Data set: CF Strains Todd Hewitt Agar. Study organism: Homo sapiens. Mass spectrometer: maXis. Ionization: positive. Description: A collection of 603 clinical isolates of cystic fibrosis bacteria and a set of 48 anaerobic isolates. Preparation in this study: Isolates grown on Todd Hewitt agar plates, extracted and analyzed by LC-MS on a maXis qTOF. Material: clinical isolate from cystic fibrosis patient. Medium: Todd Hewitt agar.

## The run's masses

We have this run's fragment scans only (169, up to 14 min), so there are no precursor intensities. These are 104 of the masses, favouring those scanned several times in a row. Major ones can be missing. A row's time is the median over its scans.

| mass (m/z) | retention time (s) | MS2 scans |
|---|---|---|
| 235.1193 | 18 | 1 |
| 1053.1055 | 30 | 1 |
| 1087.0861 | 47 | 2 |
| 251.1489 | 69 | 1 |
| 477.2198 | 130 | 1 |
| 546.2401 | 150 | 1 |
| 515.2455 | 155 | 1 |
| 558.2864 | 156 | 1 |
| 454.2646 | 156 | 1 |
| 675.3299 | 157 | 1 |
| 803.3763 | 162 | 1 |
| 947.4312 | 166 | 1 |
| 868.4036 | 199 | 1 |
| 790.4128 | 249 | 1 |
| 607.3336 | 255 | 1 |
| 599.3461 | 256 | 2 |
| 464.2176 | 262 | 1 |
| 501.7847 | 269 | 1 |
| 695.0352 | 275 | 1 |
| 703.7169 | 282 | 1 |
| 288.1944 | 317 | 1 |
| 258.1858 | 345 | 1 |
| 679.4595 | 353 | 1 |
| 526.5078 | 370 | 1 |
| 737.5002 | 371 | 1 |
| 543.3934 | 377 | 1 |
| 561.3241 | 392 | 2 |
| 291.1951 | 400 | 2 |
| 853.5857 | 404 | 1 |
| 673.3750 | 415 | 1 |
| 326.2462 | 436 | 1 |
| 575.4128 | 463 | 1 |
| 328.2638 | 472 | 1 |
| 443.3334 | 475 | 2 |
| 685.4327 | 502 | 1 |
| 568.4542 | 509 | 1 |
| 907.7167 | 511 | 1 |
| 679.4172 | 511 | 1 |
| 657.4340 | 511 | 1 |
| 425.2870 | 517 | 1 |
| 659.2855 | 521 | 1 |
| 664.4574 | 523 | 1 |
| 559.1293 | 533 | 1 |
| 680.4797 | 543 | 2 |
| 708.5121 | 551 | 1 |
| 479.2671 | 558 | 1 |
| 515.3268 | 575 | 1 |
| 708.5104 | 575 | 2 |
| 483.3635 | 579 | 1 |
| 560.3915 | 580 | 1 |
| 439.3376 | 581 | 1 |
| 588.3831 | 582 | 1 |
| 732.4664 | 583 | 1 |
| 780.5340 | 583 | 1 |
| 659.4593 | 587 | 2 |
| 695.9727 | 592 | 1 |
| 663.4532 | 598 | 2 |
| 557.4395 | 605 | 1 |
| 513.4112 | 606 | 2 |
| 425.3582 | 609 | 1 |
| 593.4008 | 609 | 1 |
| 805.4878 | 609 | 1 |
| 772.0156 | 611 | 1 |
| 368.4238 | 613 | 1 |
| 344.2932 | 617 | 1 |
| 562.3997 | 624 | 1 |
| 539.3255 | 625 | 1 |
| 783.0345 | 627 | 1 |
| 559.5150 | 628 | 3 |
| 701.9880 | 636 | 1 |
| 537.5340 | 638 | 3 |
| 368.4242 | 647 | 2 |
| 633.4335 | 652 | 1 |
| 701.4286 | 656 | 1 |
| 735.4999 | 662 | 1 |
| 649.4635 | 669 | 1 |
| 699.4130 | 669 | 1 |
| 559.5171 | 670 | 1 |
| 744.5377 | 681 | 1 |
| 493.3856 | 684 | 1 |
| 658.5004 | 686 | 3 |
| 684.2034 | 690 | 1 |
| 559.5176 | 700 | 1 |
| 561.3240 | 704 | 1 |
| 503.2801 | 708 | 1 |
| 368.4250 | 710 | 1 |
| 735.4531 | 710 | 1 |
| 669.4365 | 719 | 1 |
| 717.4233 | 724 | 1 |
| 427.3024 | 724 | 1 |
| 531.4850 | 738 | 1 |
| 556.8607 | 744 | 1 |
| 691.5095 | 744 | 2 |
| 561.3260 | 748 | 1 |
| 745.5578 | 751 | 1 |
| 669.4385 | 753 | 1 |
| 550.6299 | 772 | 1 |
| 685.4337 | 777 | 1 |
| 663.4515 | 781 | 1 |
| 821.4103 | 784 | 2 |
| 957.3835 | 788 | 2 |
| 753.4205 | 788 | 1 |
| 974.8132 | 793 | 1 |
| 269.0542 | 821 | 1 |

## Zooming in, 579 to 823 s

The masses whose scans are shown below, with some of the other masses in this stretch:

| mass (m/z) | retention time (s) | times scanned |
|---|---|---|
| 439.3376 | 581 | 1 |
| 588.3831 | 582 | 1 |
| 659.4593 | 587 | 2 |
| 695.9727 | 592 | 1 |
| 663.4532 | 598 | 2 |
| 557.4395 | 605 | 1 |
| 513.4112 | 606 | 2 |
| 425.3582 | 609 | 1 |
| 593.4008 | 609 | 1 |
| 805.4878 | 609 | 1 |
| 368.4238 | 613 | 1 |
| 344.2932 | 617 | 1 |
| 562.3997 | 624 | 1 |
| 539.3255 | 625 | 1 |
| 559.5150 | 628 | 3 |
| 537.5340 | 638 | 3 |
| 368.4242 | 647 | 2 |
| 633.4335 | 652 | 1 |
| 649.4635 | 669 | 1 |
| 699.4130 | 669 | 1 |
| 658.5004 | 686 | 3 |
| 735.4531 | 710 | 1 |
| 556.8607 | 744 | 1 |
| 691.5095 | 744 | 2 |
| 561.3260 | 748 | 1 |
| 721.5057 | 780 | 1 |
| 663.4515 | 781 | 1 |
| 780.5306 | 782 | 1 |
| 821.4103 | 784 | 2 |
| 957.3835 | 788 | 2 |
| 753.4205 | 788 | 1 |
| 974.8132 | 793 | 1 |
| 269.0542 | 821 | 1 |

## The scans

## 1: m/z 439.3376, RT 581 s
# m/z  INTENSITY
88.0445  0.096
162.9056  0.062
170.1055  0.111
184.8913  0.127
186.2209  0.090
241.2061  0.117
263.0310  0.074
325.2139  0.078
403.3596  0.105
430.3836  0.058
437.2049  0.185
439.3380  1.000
Best ion formula, uncertain: C24H48NaO5+. This ion alone may not settle the call.

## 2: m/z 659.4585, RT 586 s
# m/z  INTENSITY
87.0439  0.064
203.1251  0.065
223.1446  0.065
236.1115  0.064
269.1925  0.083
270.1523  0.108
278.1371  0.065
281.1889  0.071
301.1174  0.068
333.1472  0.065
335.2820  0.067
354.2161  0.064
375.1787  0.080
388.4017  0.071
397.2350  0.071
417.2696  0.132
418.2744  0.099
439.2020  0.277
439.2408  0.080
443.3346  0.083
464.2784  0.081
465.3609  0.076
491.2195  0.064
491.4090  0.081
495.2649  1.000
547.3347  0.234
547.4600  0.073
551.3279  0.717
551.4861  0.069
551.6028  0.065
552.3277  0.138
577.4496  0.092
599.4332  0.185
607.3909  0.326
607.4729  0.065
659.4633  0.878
Best ion formula, uncertain: C36H64N2NaO7+. This scan alone may not settle the call. Much of the strong signal is not assigned to this ion.

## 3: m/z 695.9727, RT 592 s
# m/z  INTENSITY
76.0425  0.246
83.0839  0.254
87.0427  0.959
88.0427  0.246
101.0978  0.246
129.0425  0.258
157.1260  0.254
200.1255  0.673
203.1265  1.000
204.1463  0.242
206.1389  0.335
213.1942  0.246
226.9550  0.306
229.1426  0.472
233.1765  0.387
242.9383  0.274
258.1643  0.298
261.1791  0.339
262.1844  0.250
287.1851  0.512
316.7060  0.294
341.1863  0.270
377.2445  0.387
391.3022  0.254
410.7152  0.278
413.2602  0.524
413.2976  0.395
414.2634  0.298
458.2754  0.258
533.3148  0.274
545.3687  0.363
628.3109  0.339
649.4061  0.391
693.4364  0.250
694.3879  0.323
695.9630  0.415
Small ions: 87.0427 C4H7O2+, 83.0839 C6H11+.

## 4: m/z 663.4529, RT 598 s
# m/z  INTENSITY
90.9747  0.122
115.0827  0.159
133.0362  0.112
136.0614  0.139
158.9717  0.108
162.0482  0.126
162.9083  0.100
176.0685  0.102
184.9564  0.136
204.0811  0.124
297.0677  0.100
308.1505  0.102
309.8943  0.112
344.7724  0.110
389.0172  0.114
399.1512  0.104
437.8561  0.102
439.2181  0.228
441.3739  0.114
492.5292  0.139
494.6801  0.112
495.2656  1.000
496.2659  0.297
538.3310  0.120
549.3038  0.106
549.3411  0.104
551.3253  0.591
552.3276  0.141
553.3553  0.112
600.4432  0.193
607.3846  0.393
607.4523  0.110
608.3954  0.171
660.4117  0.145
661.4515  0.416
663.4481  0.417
[M+H]+ of C42H63O4P; a weak lead is Tris(2,4-di-tert-butylphenyl)phosphate, CC(C)(C)c1ccc(OP(=O)(Oc2ccc(C(C)(C)C)cc2C(C)(C)C)Oc2ccc(C(C)(C)C)cc2C(C)(C)C)c(C(C)(C)C)c1 or something close to it. Much of the strong signal is not assigned to this ion.

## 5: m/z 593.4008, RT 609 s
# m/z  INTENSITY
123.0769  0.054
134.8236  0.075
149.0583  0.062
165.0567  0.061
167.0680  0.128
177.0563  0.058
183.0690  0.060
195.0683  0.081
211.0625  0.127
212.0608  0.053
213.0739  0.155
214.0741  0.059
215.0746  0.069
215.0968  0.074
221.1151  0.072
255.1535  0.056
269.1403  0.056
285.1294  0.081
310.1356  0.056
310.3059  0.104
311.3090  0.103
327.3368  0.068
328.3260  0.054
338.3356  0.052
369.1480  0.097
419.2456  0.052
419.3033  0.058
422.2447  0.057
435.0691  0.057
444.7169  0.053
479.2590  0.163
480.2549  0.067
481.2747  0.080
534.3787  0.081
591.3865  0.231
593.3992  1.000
Best ion formula, uncertain: C32H58NaO8+. This scan alone may not settle the call.

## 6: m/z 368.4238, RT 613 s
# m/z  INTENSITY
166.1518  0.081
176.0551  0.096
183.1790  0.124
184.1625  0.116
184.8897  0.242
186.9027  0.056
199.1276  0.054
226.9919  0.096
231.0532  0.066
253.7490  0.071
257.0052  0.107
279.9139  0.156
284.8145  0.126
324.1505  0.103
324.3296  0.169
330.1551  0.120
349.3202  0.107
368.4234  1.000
Best ion formula, uncertain: C25H54N+. This scan alone may not settle the call. Much of the strong signal is not assigned to this ion.

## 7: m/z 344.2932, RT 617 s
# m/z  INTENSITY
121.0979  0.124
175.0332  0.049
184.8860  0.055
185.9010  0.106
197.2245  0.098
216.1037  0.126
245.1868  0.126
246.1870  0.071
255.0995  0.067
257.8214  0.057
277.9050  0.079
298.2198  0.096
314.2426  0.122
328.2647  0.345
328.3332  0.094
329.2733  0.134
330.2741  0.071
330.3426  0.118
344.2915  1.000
Best ion formula, uncertain: C23H38NO+. This scan alone may not settle the call.

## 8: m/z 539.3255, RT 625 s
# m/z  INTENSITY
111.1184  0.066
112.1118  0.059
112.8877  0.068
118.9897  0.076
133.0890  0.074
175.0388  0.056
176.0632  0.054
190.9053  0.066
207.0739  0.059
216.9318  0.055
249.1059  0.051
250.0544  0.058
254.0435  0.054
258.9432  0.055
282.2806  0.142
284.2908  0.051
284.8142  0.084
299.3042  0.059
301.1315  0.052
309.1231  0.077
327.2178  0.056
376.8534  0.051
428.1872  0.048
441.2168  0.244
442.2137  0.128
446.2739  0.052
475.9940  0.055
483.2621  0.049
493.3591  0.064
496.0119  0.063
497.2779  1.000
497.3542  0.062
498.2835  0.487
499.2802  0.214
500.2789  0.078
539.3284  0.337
C31H49NaO4P+; most likely C31H49O4P as [M+Na]+. No structure assigned. Confidence 0.88. Likely class: Organic phosphoric acids and derivatives. This ion alone may not settle the call.
Assigned peaks: m/z 118.9897 C3H4O3P+; m/z 207.0739 C6H17NaO4P+; m/z 441.2168 C24H35NaO4P+ (C7H14 lost); m/z 483.2621 C27H41NaO4P+ (C4H8 lost); m/z 497.2779 C28H43NaO4P+ (C3H6 lost); m/z 539.3284 precursor

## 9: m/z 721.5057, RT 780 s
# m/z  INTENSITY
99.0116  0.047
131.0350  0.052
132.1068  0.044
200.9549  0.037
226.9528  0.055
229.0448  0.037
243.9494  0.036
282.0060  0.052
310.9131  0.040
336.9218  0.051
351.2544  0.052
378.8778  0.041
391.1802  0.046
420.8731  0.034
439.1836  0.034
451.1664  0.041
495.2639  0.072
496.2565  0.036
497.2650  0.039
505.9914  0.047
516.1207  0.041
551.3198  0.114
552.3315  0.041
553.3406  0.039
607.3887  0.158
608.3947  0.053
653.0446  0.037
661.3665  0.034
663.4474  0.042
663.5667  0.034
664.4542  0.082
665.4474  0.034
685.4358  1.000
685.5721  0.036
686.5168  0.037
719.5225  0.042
Best ion formula, uncertain: C44H70N2O4P+. This ion alone may not settle the call. Much of the strong signal is not assigned to this ion.

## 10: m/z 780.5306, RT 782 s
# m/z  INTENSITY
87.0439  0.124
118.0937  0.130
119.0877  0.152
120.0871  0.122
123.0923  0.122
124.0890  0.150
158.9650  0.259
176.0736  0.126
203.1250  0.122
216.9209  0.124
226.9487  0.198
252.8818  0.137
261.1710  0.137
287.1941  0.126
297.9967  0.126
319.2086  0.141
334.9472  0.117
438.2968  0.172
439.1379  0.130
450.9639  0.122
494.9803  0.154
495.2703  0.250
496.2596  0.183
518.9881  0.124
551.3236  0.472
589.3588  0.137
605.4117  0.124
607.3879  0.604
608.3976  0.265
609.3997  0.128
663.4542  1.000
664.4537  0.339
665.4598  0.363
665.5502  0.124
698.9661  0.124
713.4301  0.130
Small ions: 123.0923 C7H11N2+, 87.0439 C4H7O2+.

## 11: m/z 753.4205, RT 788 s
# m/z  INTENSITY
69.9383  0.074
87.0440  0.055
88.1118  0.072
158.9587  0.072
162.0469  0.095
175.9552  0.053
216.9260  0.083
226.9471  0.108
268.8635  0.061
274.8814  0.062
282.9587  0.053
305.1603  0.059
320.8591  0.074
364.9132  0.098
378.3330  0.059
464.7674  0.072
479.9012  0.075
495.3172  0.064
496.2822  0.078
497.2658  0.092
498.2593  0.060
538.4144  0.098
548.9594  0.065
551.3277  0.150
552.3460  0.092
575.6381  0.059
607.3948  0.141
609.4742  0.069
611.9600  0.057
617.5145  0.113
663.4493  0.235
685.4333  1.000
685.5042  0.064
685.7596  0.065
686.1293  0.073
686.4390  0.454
Small ions: 88.1118 C5H14N+, 87.0440 C4H7O2+.

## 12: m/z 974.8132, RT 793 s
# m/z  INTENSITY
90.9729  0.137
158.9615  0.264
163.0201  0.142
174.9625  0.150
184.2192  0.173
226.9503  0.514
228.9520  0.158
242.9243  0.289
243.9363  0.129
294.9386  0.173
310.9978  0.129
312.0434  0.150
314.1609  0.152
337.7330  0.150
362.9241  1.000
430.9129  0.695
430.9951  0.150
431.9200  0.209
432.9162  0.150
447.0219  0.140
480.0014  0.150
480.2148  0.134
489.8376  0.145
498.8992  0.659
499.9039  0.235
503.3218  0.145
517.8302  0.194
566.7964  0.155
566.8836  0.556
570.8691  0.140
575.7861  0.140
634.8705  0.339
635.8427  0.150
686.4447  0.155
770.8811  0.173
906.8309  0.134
Best ion formula, uncertain: C63H108NO6+. Much of the strong signal is not assigned to this ion.

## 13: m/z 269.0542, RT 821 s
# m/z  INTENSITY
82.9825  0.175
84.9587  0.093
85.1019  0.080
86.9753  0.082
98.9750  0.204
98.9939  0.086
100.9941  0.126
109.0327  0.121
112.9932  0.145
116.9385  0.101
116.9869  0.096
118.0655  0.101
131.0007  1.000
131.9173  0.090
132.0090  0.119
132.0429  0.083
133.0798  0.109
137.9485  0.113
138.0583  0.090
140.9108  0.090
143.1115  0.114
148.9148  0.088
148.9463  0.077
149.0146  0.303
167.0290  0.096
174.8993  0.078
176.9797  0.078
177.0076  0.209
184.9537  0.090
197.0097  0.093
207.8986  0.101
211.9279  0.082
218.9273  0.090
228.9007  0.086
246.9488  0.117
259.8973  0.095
Small ions: 118.0655 C8H8N+.

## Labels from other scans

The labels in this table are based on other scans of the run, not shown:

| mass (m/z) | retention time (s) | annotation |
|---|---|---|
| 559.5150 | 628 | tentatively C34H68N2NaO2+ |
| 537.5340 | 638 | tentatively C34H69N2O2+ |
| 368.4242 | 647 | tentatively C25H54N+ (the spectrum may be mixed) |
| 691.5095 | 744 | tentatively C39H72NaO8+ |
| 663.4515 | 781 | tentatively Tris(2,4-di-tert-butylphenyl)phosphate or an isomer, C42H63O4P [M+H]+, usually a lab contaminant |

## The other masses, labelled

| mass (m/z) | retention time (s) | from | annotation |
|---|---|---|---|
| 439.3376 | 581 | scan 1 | tentatively C24H48NaO5+ |
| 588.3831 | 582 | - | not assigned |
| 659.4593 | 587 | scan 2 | tentatively C36H64N2NaO7+ (the spectrum may be mixed) |
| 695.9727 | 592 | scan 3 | not assigned |
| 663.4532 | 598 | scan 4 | tentatively Tris(2,4-di-tert-butylphenyl)phosphate or an isomer, C42H63O4P [M+H]+ (the spectrum may be mixed), usually a lab contaminant |
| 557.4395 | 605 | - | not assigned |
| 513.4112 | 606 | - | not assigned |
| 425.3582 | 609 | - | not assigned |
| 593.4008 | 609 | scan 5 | tentatively C32H58NaO8+ |
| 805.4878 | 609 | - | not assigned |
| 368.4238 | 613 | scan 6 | tentatively C25H54N+ (the spectrum may be mixed) |
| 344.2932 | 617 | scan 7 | tentatively C23H38NO+ |
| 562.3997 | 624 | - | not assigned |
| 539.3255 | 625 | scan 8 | probably C31H49O4P [M+Na]+ |
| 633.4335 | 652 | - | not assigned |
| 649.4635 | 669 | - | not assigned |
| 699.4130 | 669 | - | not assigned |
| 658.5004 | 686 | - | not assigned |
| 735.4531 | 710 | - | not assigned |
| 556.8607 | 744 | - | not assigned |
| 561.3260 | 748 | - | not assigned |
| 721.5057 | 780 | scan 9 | tentatively C44H70N2O4P+ (the spectrum may be mixed) |
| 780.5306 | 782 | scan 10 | not assigned |
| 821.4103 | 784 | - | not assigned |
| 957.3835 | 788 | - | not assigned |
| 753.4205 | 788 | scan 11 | not assigned |
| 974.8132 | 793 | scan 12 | tentatively C63H108NO6+ (the spectrum may be mixed) |
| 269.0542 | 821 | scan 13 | not assigned |